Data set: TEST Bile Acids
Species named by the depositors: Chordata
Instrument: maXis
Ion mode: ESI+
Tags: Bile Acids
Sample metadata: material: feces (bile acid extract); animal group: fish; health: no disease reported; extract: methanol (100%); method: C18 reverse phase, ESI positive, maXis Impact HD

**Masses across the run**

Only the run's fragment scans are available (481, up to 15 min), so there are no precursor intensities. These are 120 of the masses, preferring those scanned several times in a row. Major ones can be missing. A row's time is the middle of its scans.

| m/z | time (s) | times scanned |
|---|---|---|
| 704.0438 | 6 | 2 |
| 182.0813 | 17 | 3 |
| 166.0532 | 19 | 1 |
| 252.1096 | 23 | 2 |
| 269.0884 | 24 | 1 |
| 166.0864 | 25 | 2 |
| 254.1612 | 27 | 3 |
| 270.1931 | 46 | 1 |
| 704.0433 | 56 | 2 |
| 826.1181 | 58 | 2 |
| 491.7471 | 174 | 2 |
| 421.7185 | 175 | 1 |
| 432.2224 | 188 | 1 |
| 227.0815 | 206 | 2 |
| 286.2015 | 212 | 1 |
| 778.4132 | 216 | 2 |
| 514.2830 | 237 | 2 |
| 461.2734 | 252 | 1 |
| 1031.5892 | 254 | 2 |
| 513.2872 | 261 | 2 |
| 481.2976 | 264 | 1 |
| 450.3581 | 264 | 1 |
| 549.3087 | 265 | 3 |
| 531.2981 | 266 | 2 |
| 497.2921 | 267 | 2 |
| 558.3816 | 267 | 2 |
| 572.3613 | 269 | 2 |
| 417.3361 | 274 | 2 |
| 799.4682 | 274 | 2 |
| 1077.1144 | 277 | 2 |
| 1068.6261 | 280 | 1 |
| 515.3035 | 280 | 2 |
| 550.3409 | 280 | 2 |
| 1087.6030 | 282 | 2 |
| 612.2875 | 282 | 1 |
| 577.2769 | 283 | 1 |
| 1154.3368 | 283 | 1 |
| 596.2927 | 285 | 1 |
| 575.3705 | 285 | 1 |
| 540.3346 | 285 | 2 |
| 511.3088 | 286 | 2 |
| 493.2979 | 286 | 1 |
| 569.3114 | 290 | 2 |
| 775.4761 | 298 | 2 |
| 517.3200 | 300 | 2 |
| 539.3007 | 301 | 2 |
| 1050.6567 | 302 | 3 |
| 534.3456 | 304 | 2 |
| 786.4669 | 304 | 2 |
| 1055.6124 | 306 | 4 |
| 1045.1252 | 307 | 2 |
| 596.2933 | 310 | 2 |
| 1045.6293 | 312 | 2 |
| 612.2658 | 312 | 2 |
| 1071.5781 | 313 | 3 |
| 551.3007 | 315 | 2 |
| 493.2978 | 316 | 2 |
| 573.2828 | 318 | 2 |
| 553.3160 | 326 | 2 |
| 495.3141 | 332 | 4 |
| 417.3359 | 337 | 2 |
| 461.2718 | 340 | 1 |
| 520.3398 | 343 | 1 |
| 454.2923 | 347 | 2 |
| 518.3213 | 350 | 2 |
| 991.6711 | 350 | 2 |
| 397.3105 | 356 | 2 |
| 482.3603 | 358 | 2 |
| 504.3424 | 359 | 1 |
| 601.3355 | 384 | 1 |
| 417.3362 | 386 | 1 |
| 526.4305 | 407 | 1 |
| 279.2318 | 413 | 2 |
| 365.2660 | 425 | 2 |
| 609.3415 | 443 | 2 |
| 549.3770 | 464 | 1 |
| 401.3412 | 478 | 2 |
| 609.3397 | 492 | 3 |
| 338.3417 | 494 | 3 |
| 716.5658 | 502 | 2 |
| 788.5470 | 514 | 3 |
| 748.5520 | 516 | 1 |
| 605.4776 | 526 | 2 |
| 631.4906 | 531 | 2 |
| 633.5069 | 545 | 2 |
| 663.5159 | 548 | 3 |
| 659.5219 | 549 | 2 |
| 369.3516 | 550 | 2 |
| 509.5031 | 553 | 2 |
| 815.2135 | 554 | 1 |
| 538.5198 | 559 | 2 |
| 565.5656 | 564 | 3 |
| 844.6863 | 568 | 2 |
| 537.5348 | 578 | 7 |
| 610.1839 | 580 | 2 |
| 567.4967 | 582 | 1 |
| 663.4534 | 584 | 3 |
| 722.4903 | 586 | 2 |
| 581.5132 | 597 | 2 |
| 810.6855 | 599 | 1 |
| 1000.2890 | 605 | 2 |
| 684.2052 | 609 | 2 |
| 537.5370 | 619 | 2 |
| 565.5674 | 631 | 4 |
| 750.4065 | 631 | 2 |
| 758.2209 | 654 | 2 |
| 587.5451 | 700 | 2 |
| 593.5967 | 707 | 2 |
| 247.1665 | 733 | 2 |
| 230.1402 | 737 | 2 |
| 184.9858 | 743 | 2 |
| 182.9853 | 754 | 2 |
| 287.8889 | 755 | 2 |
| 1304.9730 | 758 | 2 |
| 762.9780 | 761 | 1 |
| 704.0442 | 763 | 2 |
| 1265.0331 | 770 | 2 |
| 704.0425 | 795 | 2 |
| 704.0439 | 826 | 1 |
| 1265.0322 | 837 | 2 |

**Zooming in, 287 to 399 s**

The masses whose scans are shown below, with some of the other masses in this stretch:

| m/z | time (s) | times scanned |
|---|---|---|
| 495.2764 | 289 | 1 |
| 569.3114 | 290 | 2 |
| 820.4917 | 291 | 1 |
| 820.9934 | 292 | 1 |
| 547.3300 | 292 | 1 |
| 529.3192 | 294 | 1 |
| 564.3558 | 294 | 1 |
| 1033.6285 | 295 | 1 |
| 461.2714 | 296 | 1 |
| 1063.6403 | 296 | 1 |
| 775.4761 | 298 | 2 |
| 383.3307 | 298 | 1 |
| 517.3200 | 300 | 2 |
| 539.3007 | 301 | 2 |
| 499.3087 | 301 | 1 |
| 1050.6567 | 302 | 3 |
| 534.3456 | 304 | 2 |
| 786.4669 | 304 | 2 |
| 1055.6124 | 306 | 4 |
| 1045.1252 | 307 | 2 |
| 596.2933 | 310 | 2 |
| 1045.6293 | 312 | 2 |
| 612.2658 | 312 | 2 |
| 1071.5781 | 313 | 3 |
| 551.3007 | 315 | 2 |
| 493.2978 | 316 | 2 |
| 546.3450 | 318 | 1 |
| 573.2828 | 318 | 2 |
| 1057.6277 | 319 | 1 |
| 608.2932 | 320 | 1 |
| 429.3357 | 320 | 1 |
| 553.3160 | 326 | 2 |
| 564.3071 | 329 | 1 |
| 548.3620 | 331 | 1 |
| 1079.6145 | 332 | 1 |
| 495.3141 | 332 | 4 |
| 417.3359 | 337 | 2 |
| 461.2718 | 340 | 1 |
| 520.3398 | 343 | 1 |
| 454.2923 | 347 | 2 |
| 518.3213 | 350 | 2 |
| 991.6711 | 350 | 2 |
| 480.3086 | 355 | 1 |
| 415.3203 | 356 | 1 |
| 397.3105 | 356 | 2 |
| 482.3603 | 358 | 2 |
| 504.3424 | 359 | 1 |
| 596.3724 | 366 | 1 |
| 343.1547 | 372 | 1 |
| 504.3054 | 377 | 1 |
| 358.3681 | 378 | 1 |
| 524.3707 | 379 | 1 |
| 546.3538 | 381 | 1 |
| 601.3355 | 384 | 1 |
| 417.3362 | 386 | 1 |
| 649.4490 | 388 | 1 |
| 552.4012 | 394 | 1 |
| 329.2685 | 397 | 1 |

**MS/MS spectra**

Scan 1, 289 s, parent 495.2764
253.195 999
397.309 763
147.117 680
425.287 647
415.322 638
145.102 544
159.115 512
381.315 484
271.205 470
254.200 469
Best ion formula, uncertain: C27H43O6S+. A better scan would help confirm this. Confidence 0.77.
Fragment ions: m/z 415.322 C27H43O3+ (SO3 lost); m/z 397.309 C27H41O2+ (H2O4S lost); m/z 271.205 C19H27O+; m/z 253.195 C19H25+; m/z 147.117 C11H15+; m/z 145.102 C11H13+

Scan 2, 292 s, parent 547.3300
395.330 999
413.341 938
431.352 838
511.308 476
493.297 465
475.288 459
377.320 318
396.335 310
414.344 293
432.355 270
Ion C28H51O8S+, likely [M+H]+ of C28H50O8S; structure open.

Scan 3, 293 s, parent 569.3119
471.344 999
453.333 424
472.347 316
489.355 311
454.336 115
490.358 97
Comes out with scan 2, and together they fit one molecule, C28H50O8S, as [M+H]+ there and [M+Na]+ here. The ion is then C28H50NaO8S+.
Fragment ions: m/z 489.355 C28H50NaO5+ (SO3 lost); m/z 471.344 C28H48NaO4+ (H2O4S lost)

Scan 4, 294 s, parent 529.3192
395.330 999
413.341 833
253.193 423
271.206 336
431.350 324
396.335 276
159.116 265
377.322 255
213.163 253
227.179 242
Appears at about the same time as scan 2, and the two masses fit one molecule, C28H50O8S, as [M+H]+ there and [M+H-H2O]+ here. That would make the ion C28H49O7S+.
Fragment ions: m/z 431.350 C28H47O3+ (H2O4S lost); m/z 271.206 C19H27O+; m/z 227.179 C17H23+; m/z 213.163 C16H21+; m/z 159.116 C12H15+

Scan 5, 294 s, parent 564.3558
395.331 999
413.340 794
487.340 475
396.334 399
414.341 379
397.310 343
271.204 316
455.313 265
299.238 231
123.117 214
Elutes with scan 2, and together they fit one molecule, C28H50O8S, as [M+H]+ there and [M+NH4]+ here. So this ion is probably C28H54NO8S+.

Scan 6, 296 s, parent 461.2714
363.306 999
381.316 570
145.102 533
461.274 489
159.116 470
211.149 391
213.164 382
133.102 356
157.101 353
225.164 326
Precursor loses SO3 to 381.316. Low-mass fragments fit 159.116 C12H15+, 157.101 C12H13+, 145.102 C11H13+.

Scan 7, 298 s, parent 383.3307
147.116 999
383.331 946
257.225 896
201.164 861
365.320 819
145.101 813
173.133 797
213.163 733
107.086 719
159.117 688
Composition C27H43O+; not identified further. Confidence 1.00. Likely class: Steroids and steroid derivatives.
Fragment ions: m/z 383.331 precursor; m/z 365.320 C27H41+ (H2O lost); m/z 257.225 C19H29+; m/z 213.163 C16H21+; m/z 201.164 C15H21+; m/z 173.133 C13H17+; m/z 159.117 C12H15+; m/z 147.116 C11H15+; m/z 145.101 C11H13+; m/z 107.086 C8H11+

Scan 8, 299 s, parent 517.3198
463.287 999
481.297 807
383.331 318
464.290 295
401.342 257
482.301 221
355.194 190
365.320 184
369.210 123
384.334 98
Ion C27H49O7S+, likely [M+H]+ of C27H48O7S; structure open. Confidence 0.96. Likely class: Steroids and steroid derivatives.
Possible structures for C27H48O7S [M+H]+ (probability): CC(CCCC(C)C1CCC2C3C(O)CC4CC(O)CCC4(C)C3CC(O)C12C)COS(=O)(=O)O (in silico) 11%; not listed 89%
Fragment ions: m/z 481.297 C27H45O5S+ (2 H2O lost); m/z 463.287 C27H43O4S+ (3 H2O lost); m/z 369.210 C20H33O4S+; m/z 355.194 C19H31O4S+

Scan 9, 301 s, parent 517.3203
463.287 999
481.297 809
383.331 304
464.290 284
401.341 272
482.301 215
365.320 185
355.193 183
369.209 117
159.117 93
Ion C27H49O7S+, likely [M+H]+ of C27H48O7S; structure open. Confidence 0.96. Likely class: Steroids and steroid derivatives.
Possible structures for C27H48O7S [M+H]+ (probability): CC(CCCC(C)C1CCC2C3C(O)CC4CC(O)CCC4(C)C3CC(O)C12C)COS(=O)(=O)O (in silico) 11%; not listed 89%
Fragment ions: m/z 481.297 C27H45O5S+ (2 H2O lost); m/z 463.287 C27H43O4S+ (3 H2O lost); m/z 369.209 C20H33O4S+; m/z 355.193 C19H31O4S+; m/z 159.117 C12H15+

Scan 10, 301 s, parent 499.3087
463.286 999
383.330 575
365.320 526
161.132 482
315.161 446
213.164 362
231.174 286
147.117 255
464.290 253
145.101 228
Comes out with scan 8, and the two masses fit one molecule, C27H48O7S, as [M+H]+ there and [M+H-H2O]+ here. That would make the ion C27H47O6S+.
Fragment ions: m/z 463.286 C27H43O4S+ (2 H2O lost); m/z 315.161 C16H27O4S+; m/z 231.174 C16H23O+; m/z 213.164 C16H21+; m/z 161.132 C12H17+; m/z 147.117 C11H15+; m/z 145.101 C11H13+

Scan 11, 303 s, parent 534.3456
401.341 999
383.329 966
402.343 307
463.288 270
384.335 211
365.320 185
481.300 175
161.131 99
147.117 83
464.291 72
Elutes with scan 8, and together they fit one molecule, C27H48O7S, as [M+H]+ there and [M+NH4]+ here. That would make the ion C27H52NO7S+.

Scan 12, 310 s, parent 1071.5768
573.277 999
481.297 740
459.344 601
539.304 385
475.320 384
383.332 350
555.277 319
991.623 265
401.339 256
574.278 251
Precursor loses SO3 to 991.623.

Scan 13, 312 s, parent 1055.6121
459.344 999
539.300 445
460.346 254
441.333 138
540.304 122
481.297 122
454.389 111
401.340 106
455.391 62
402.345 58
Best ion formula, uncertain: C54H96NaO14S2+. Confidence 0.65.
Fragment ions: m/z 459.344 C27H48NaO4+; m/z 455.391 C28H55O2S+; m/z 441.333 C27H46NaO3+

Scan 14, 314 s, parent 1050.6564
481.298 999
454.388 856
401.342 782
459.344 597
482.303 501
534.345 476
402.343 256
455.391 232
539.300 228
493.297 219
This mass peaks at the same time as that of scan 8, and the two masses fit one molecule, C27H48O7S, as [M+H]+ there and [2M+NH4]+ here. That would make the ion C54H100NO14S2+.
Fragment ions: m/z 454.388 C27H52NO4+; m/z 401.342 C27H45O2+

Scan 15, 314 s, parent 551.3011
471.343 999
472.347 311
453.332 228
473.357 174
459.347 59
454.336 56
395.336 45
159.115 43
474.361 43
Ion C28H48NaO7S+, likely [M+Na]+ of C28H48O7S; structure open. Confidence 0.95. Likely class: Steroids and steroid derivatives.
Fragment ions: m/z 471.343 C28H48NaO4+ (SO3 lost); m/z 395.336 C25H47OS+

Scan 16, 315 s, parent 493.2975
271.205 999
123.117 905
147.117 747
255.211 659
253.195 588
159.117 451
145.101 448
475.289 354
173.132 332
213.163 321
Best ion formula, uncertain: C28H45O5S+. Confidence 0.69.
Fragment ions: m/z 475.289 C28H43O4S+ (H2O lost); m/z 271.205 C19H27O+; m/z 255.211 C19H27+; m/z 253.195 C19H25+; m/z 213.163 C16H21+; m/z 173.132 C13H17+; m/z 159.117 C12H15+; m/z 147.117 C11H15+; m/z 145.101 C11H13+; m/z 123.117 C9H15+

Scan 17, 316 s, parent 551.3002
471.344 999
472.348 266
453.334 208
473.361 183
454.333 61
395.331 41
Ion C28H48NaO7S+, likely [M+Na]+ of C28H48O7S; structure open. Confidence 0.98.
Fragment ions: m/z 471.344 C28H48NaO4+ (SO3 lost); m/z 453.334 C28H46NaO3+ (H2O4S lost)

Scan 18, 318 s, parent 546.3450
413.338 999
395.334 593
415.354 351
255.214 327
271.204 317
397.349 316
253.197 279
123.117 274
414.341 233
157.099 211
Elutes with scan 15, and together they fit one molecule, C28H48O7S, as [M+Na]+ there and [M+NH4]+ here. The ion is then C28H52NO7S+.

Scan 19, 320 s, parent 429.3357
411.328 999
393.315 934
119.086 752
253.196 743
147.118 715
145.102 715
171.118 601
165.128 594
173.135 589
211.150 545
Composition C28H45O3+; not identified further. Confidence 0.97. Likely class: Steroids and steroid derivatives.
Fragment ions: m/z 393.315 C28H41O+ (2 H2O lost); m/z 253.196 C19H25+; m/z 171.118 C13H15+; m/z 165.128 C11H17O+; m/z 147.118 C11H15+; m/z 145.102 C11H13+; m/z 119.086 C9H11+

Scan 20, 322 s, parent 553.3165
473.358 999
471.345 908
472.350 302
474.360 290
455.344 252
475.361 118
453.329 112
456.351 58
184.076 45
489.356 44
Ion C28H50NaO7S+, likely [M+Na]+ of C28H50O7S; structure open. Confidence 0.96.
Fragment ions: m/z 489.356 C28H50NaO5+ (O2S lost); m/z 473.358 C28H50NaO4+ (SO3 lost); m/z 471.345 C28H48NaO4+ (H2O3S lost)

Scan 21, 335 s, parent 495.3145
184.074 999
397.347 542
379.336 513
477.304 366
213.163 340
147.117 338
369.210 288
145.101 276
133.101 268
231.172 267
The ion is best explained as C28H47O5S+.
Fragment ions: m/z 477.304 C28H45O4S+ (H2O lost); m/z 397.347 C28H45O+ (H2O4S lost); m/z 369.210 C20H33O4S+; m/z 213.163 C16H21+; m/z 147.117 C11H15+; m/z 145.101 C11H13+; m/z 133.101 C10H13+

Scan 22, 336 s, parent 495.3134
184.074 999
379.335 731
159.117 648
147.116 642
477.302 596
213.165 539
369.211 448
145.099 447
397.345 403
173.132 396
Precursor loses H2O to 477.302. Low-mass fragments fit 173.132 C13H17+, 159.117 C12H15+, 147.116 C11H15+.

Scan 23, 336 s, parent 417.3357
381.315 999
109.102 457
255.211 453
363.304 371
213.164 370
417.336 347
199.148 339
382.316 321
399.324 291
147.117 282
Composition C27H45O3+; not identified further. Confidence 1.00. Likely class: Steroids and steroid derivatives.
Fragment ions: m/z 417.336 precursor; m/z 381.315 C27H41O+ (2 H2O lost); m/z 363.304 C27H39+ (3 H2O lost); m/z 255.211 C19H27+; m/z 213.164 C16H21+; m/z 199.148 C15H19+; m/z 147.117 C11H15+; m/z 109.102 C8H13+

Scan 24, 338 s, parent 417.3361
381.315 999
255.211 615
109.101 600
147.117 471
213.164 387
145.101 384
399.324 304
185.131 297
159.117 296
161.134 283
Composition C27H45O3+; not identified further. Confidence 1.00. Likely class: Steroids and steroid derivatives.
Fragment ions: m/z 399.324 C27H43O2+ (H2O lost); m/z 381.315 C27H41O+ (2 H2O lost); m/z 255.211 C19H27+; m/z 213.164 C16H21+; m/z 159.117 C12H15+; m/z 147.117 C11H15+; m/z 145.101 C11H13+; m/z 109.101 C8H13+

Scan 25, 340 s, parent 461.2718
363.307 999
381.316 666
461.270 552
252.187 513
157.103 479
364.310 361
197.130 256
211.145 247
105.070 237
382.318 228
Precursor loses SO3 to 381.316. Low-mass fragments fit 105.070 C8H9+.

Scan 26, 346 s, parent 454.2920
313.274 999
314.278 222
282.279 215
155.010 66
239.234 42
Lipid: LPE 16:0 (C21H44NO7P, [M+H]+).
Fragment ions: m/z 313.274 C19H37O3+; m/z 282.279 C18H36NO+; m/z 155.010 C3H8O5P+

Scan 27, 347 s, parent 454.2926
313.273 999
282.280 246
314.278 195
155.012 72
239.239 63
[M+H]+ of LPE 16:0, C21H44NO7P (rule-based lipid annotation).
Fragment ions: m/z 313.273 C19H37O3+; m/z 282.280 C18H36NO+

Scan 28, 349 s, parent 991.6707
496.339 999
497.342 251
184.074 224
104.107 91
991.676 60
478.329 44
Composition C48H101N2O14P2+; not identified further. Confidence 0.98. Likely class: Glycerophospholipids.
Fragment ions: m/z 991.676 precursor; m/z 496.339 C24H51NO7P+; m/z 478.329 C24H49NO6P+; m/z 184.074 C5H15NO4P+; m/z 104.107 C5H14NO+

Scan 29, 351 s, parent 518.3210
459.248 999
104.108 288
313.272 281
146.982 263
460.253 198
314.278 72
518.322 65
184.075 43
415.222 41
[M+Na]+ of LPC 16:0, C24H50NO7P. Confidence 0.96.
Fragment ions: m/z 518.322 precursor; m/z 459.248 C21H41NaO7P+ (C3H9N lost); m/z 415.222 C19H37NaO6P+; m/z 184.075 C12H10NO+; m/z 146.982 C2H5NaO4P+; m/z 104.108 C5H14NO+

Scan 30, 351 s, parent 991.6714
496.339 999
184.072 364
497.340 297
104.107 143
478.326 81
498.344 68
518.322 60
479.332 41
Elutes with scan 29, and together they fit one molecule, C24H50NO7P, as [M+Na]+ there and [2M+H]+ here. So this ion is probably C48H101N2O14P2+.
Fragment ions: m/z 496.339 C24H51NO7P+; m/z 104.107 C5H14NO+

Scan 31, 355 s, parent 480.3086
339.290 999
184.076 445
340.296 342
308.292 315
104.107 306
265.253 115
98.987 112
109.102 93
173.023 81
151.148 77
Composition C23H47NO7P+; not identified further. Confidence 1.00. Likely class: Glycerophospholipids.
Fragment ions: m/z 339.290 C21H39O3+; m/z 265.253 C18H33O+; m/z 184.076 C12H10NO+; m/z 151.148 C11H19+; m/z 109.102 C8H13+; m/z 104.107 C5H14NO+

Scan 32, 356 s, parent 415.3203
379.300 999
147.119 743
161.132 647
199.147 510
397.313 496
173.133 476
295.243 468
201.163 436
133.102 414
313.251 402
[M+H-2H2O]+ of C27H46O5; a weak lead is trihydroxycholestanoic acid, CC(CCCC(C)C1CCC2C3C(O)CC4CC(O)CCC4(C)C3CC(O)C12C)C(=O)O or something close to it. Confidence 0.57. Likely class: Steroids and steroid derivatives.
Fragment ions: m/z 379.300 C27H39O+ (2 H2O lost); m/z 295.243 C22H31+; m/z 201.163 C15H21+; m/z 173.133 C13H17+; m/z 161.132 C12H17+; m/z 133.102 C10H13+

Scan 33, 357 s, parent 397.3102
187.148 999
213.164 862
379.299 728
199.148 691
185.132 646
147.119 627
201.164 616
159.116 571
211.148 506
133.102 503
Composition C27H41O2+; not identified further. Confidence 1.00. Likely class: Steroids and steroid derivatives.
Fragment ions: m/z 379.299 C27H39O+ (H2O lost); m/z 213.164 C16H21+; m/z 211.148 C16H19+; m/z 201.164 C15H21+; m/z 199.148 C15H19+; m/z 187.148 C14H19+; m/z 185.132 C14H17+; m/z 159.116 C12H15+

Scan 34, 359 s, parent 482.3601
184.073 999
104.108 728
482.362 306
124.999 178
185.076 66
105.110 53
Likely the lipid LPC O-16:0 (C24H52NO6P, [M+H]+). Confidence 0.89.
Fragment ions: m/z 482.362 precursor; m/z 184.073 C5H15NO4P+; m/z 124.999 C2H6O4P+; m/z 104.108 C5H14NO+

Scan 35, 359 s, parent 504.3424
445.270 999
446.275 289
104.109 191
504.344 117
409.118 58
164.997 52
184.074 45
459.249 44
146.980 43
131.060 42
Elutes with scan 34, and together they fit one molecule, C24H52NO6P, as [M+H]+ there and [M+Na]+ here. So this ion is probably C24H52NNaO6P+.
Fragment ions: m/z 504.344 precursor; m/z 445.270 C21H43NaO6P+ (C3H9N lost)

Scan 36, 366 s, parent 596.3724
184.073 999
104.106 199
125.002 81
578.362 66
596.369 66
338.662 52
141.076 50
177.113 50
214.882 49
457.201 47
lysophosphatidylcholine; LPC 24:6; C32H54NO7P; [M+H]+.
Fragment ions: m/z 596.369 precursor; m/z 578.362 C32H53NO6P+ (H2O lost); m/z 184.073 C5H15NO4P+

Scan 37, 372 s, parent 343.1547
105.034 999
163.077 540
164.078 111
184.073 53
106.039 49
[M+H]+ of C20H22O5; probably Di(propylene glycol) dibenzoate, CC(COCC(C)OC(=O)c1ccccc1)OC(=O)c1ccccc1 or a near isomer. A better scan would help confirm this. Confidence 0.71.
Possible structures for C20H22O5 [M+H]+ (probability): Di(propylene glycol) dibenzoate, CC(COCC(C)OC(=O)c1ccccc1)OC(=O)c1ccccc1 42%; 3-(3-benzoyloxypropoxy)propyl benzoate, O=C(OCCCOCCCOC(=O)c1ccccc1)c1ccccc1 10%; 2-(2-benzoyloxypropoxy)propyl benzoate, CC(COC(=O)c1ccccc1)OCC(C)OC(=O)c1ccccc1 9%; 3-(2-benzoyloxypropoxy)propyl benzoate, CC(COCCCOC(=O)c1ccccc1)OC(=O)c1ccccc1 8%; not listed 31%
Fragment ions: m/z 105.034 C7H5O+

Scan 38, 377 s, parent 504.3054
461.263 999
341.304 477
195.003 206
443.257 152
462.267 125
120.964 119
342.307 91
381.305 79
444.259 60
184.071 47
[M+Na]+ of LPE 18:0, C23H48NO7P; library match, given at the level the spectrum supports. Compound class: lysophosphatidylethanolamine.
Fragment ions: m/z 461.263 C21H43NaO7P+ (C2H5N lost); m/z 341.304 C21H41O3+; m/z 195.003 C3H9NaO6P+

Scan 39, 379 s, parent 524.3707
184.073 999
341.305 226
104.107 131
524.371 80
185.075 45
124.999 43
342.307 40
Fragments are those of a lysophosphatidylcholine. Mass fits LPC 18:0, C26H54NO7P, as [M+H]+.
Fragment ions: m/z 524.371 precursor; m/z 341.305 C21H41O3+; m/z 184.073 C5H15NO4P+; m/z 124.999 C2H6O4P+; m/z 104.107 C5H14NO+

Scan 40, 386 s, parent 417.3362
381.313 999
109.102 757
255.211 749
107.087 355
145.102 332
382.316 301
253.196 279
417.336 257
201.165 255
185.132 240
Low-mass fragments fit 109.102 C8H13+.

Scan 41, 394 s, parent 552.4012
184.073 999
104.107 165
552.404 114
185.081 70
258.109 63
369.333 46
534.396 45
LPC 20:0, C28H58NO7P, [M+H]+; lysophosphatidylcholine by its class-specific fragments.
Fragment ions: m/z 552.404 precursor; m/z 185.081 C9H13O4+; m/z 184.073 C5H15NO4P+; m/z 104.107 C5H14NO+

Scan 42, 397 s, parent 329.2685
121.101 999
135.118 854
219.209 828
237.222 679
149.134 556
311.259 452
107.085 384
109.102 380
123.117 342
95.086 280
Precursor loses H2O to 311.259. Low-mass fragments fit 123.117 C9H15+, 121.101 C9H13+, 107.085 C8H11+.

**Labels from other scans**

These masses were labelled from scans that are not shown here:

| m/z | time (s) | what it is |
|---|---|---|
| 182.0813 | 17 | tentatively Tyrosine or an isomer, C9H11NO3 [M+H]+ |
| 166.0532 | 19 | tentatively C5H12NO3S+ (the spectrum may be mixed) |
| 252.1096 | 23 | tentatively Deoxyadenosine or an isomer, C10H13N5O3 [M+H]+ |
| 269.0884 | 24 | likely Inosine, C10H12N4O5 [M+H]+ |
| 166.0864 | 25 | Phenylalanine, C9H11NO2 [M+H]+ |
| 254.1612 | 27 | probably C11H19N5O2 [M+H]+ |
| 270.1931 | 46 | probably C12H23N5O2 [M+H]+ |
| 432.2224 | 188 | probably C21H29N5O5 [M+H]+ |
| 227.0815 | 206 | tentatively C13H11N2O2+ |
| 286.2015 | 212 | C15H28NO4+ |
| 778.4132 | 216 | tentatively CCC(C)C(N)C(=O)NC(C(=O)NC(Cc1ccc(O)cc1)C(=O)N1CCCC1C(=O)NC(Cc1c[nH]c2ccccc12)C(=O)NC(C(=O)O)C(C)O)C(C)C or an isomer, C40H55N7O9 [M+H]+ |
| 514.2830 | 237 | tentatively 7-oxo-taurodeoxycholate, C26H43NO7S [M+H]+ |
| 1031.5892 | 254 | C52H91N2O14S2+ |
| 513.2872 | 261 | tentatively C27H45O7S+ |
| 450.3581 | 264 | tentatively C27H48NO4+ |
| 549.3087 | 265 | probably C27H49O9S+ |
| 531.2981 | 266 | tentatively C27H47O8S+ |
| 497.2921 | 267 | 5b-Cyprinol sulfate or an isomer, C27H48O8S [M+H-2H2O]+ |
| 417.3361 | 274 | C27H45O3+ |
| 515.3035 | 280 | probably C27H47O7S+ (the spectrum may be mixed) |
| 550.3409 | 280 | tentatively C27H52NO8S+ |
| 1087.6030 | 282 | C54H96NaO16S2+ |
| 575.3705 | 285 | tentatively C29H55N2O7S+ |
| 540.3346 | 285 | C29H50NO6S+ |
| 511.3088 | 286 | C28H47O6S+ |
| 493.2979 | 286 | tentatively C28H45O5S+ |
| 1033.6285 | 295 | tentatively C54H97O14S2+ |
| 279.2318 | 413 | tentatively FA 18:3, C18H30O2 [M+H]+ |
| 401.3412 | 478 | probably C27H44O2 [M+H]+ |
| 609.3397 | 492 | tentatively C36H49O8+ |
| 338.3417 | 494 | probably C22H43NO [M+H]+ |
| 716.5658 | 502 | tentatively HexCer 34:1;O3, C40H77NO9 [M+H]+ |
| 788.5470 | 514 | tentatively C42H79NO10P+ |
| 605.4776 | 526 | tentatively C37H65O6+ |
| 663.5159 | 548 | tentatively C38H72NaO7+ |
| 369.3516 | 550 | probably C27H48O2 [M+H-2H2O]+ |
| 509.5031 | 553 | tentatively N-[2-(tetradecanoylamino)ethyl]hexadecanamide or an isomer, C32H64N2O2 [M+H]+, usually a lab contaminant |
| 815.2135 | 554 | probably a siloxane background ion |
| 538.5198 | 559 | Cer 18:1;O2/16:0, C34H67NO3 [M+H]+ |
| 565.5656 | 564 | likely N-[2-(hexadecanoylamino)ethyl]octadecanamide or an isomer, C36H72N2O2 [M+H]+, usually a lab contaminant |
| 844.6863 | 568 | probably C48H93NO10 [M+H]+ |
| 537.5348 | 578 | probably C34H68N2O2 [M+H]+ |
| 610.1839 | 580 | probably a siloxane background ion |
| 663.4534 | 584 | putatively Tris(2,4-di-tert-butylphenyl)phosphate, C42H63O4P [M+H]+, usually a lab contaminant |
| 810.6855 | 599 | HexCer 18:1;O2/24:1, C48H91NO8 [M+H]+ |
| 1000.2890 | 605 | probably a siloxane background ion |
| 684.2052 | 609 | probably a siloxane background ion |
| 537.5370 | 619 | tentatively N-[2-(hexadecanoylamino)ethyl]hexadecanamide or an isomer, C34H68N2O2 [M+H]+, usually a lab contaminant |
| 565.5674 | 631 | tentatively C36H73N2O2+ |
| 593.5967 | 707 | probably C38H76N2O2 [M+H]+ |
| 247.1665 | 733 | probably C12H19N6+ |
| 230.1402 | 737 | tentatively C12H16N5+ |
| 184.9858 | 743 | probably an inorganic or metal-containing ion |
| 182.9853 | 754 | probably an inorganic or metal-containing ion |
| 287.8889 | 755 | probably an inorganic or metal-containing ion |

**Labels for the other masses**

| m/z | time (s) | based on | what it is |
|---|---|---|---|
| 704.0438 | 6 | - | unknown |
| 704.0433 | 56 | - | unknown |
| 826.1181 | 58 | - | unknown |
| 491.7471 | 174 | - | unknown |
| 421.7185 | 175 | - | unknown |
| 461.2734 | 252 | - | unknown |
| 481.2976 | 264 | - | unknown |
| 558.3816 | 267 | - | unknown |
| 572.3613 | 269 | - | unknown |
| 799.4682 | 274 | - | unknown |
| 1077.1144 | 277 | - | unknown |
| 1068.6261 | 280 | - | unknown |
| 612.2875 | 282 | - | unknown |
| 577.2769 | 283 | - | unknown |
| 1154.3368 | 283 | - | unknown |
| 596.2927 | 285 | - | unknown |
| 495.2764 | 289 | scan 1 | tentatively C27H43O6S+ |
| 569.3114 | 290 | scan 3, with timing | probably [M+Na]+ of the molecule that gives 547.3300 (C28H50O8S) |
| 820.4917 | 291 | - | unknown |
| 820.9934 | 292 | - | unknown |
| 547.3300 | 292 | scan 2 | probably C28H50O8S [M+H]+ |
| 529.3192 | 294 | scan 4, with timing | probably [M+H-H2O]+ of the molecule that gives 547.3300 (C28H50O8S) |
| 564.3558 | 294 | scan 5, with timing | probably [M+NH4]+ of the molecule that gives 547.3300 (C28H50O8S) |
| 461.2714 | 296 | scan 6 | unknown |
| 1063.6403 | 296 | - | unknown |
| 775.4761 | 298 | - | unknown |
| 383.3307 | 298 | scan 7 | C27H43O+ |
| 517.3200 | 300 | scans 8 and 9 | probably C27H48O7S [M+H]+ |
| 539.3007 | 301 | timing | probably [M+Na]+ of the molecule that gives 517.3200 (C27H48O7S) |
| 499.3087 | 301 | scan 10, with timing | probably [M+H-H2O]+ of the molecule that gives 517.3200 (C27H48O7S) |
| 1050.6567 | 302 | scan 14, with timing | probably [2M+NH4]+ of the molecule that gives 517.3200 (C27H48O7S) |
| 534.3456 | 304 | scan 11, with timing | probably [M+NH4]+ of the molecule that gives 517.3200 (C27H48O7S) |
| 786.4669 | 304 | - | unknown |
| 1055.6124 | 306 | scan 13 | tentatively C54H96NaO14S2+ |
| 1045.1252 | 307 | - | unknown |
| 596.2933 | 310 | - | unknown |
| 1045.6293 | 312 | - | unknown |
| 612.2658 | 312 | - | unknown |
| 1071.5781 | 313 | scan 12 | unknown |
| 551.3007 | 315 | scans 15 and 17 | probably C28H48O7S [M+Na]+ |
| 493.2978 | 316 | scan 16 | tentatively C28H45O5S+ |
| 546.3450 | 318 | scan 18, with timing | probably [M+NH4]+ of the molecule that gives 551.3007 (C28H48O7S) |
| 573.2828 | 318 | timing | probably [M+2Na-H]+ of the molecule that gives 551.3007 (C28H48O7S) |
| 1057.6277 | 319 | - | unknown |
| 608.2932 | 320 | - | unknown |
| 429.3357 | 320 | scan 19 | C28H45O3+ |
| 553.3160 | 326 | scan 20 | probably C28H50O7S [M+Na]+ |
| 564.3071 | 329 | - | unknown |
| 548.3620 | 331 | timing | probably [M+NH4]+ of the molecule that gives 553.3160 (C28H50O7S) |
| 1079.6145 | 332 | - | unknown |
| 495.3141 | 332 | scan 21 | C28H47O5S+ |
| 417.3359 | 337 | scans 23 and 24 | C27H45O3+ |
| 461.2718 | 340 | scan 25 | unknown |
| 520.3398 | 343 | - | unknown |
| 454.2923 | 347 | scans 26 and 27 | LPE 16:0, C21H44NO7P [M+H]+ |
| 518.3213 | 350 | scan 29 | LPC 16:0, C24H50NO7P [M+Na]+ |
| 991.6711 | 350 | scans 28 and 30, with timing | probably [2M+H]+ of the molecule that gives 518.3213 (LPC 16:0) |
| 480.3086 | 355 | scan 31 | C23H47NO7P+ |
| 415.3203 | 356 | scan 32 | tentatively trihydroxycholestanoic acid or an isomer, C27H46O5 [M+H-2H2O]+ |
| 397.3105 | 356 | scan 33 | C27H41O2+ |
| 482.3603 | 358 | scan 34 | likely LPC O-16:0, C24H52NO6P [M+H]+ |
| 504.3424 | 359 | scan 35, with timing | probably [M+Na]+ of the molecule that gives 482.3603 (likely LPC O-16:0) |
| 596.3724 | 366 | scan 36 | LPC 24:6, C32H54NO7P [M+H]+ |
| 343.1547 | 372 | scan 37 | likely Di(propylene glycol) dibenzoate or an isomer, C20H22O5 [M+H]+, usually a lab contaminant |
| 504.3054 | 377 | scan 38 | putatively LPE 18:0, C23H48NO7P [M+Na]+ |
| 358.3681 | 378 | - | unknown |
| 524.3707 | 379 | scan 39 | LPC 18:0, C26H54NO7P [M+H]+ |
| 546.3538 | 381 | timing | probably [M+Na]+ of the molecule that gives 524.3707 (LPC 18:0) |
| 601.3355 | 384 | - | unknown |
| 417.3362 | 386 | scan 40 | unknown |
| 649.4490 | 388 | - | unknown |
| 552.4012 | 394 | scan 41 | LPC 20:0, C28H58NO7P [M+H]+ |
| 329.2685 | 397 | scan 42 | unknown |
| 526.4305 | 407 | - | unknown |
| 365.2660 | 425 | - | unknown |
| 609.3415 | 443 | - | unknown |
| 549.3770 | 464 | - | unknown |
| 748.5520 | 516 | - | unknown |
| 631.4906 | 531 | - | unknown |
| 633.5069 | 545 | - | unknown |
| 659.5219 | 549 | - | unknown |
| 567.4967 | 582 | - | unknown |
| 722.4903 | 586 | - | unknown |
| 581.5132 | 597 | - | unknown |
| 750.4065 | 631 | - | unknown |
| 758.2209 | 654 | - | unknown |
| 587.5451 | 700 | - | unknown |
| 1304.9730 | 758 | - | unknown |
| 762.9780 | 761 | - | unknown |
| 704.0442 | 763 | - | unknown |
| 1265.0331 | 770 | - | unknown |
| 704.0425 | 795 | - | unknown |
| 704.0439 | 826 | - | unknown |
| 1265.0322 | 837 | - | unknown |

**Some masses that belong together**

- At 292 s, 4 masses probably come from one molecule, C28H50O8S: 547.3300 [M+H]+, 569.3114 [M+Na]+, 564.3558 [M+NH4]+ and 529.3192 [M+H-H2O]+.
- At 300 s, 5 masses probably come from one molecule, C27H48O7S: 517.3200 [M+H]+, 539.3007 [M+Na]+, 534.3456 [M+NH4]+, 499.3087 [M+H-H2O]+ and 1050.6567 [2M+NH4]+.
- At 315 s, 3 masses probably come from one molecule, C28H48O7S: 551.3007 [M+Na]+, 546.3450 [M+NH4]+ and 573.2828 [M+2Na-H]+.
- At 326 s, 2 masses probably come from one molecule, C28H50O7S: 553.3160 [M+Na]+ and 548.3620 [M+NH4]+.
- At 350 s, 2 masses probably come from one molecule, LPC 16:0 (C24H50NO7P): 518.3213 [M+Na]+ and 991.6711 [2M+H]+.
- At 358 s, 2 masses probably come from one molecule, likely LPC O-16:0 (C24H52NO6P): 482.3603 [M+H]+ and 504.3424 [M+Na]+.
- At 379 s, 2 masses probably come from one molecule, LPC 18:0 (C26H54NO7P): 524.3707 [M+H]+ and 546.3538 [M+Na]+.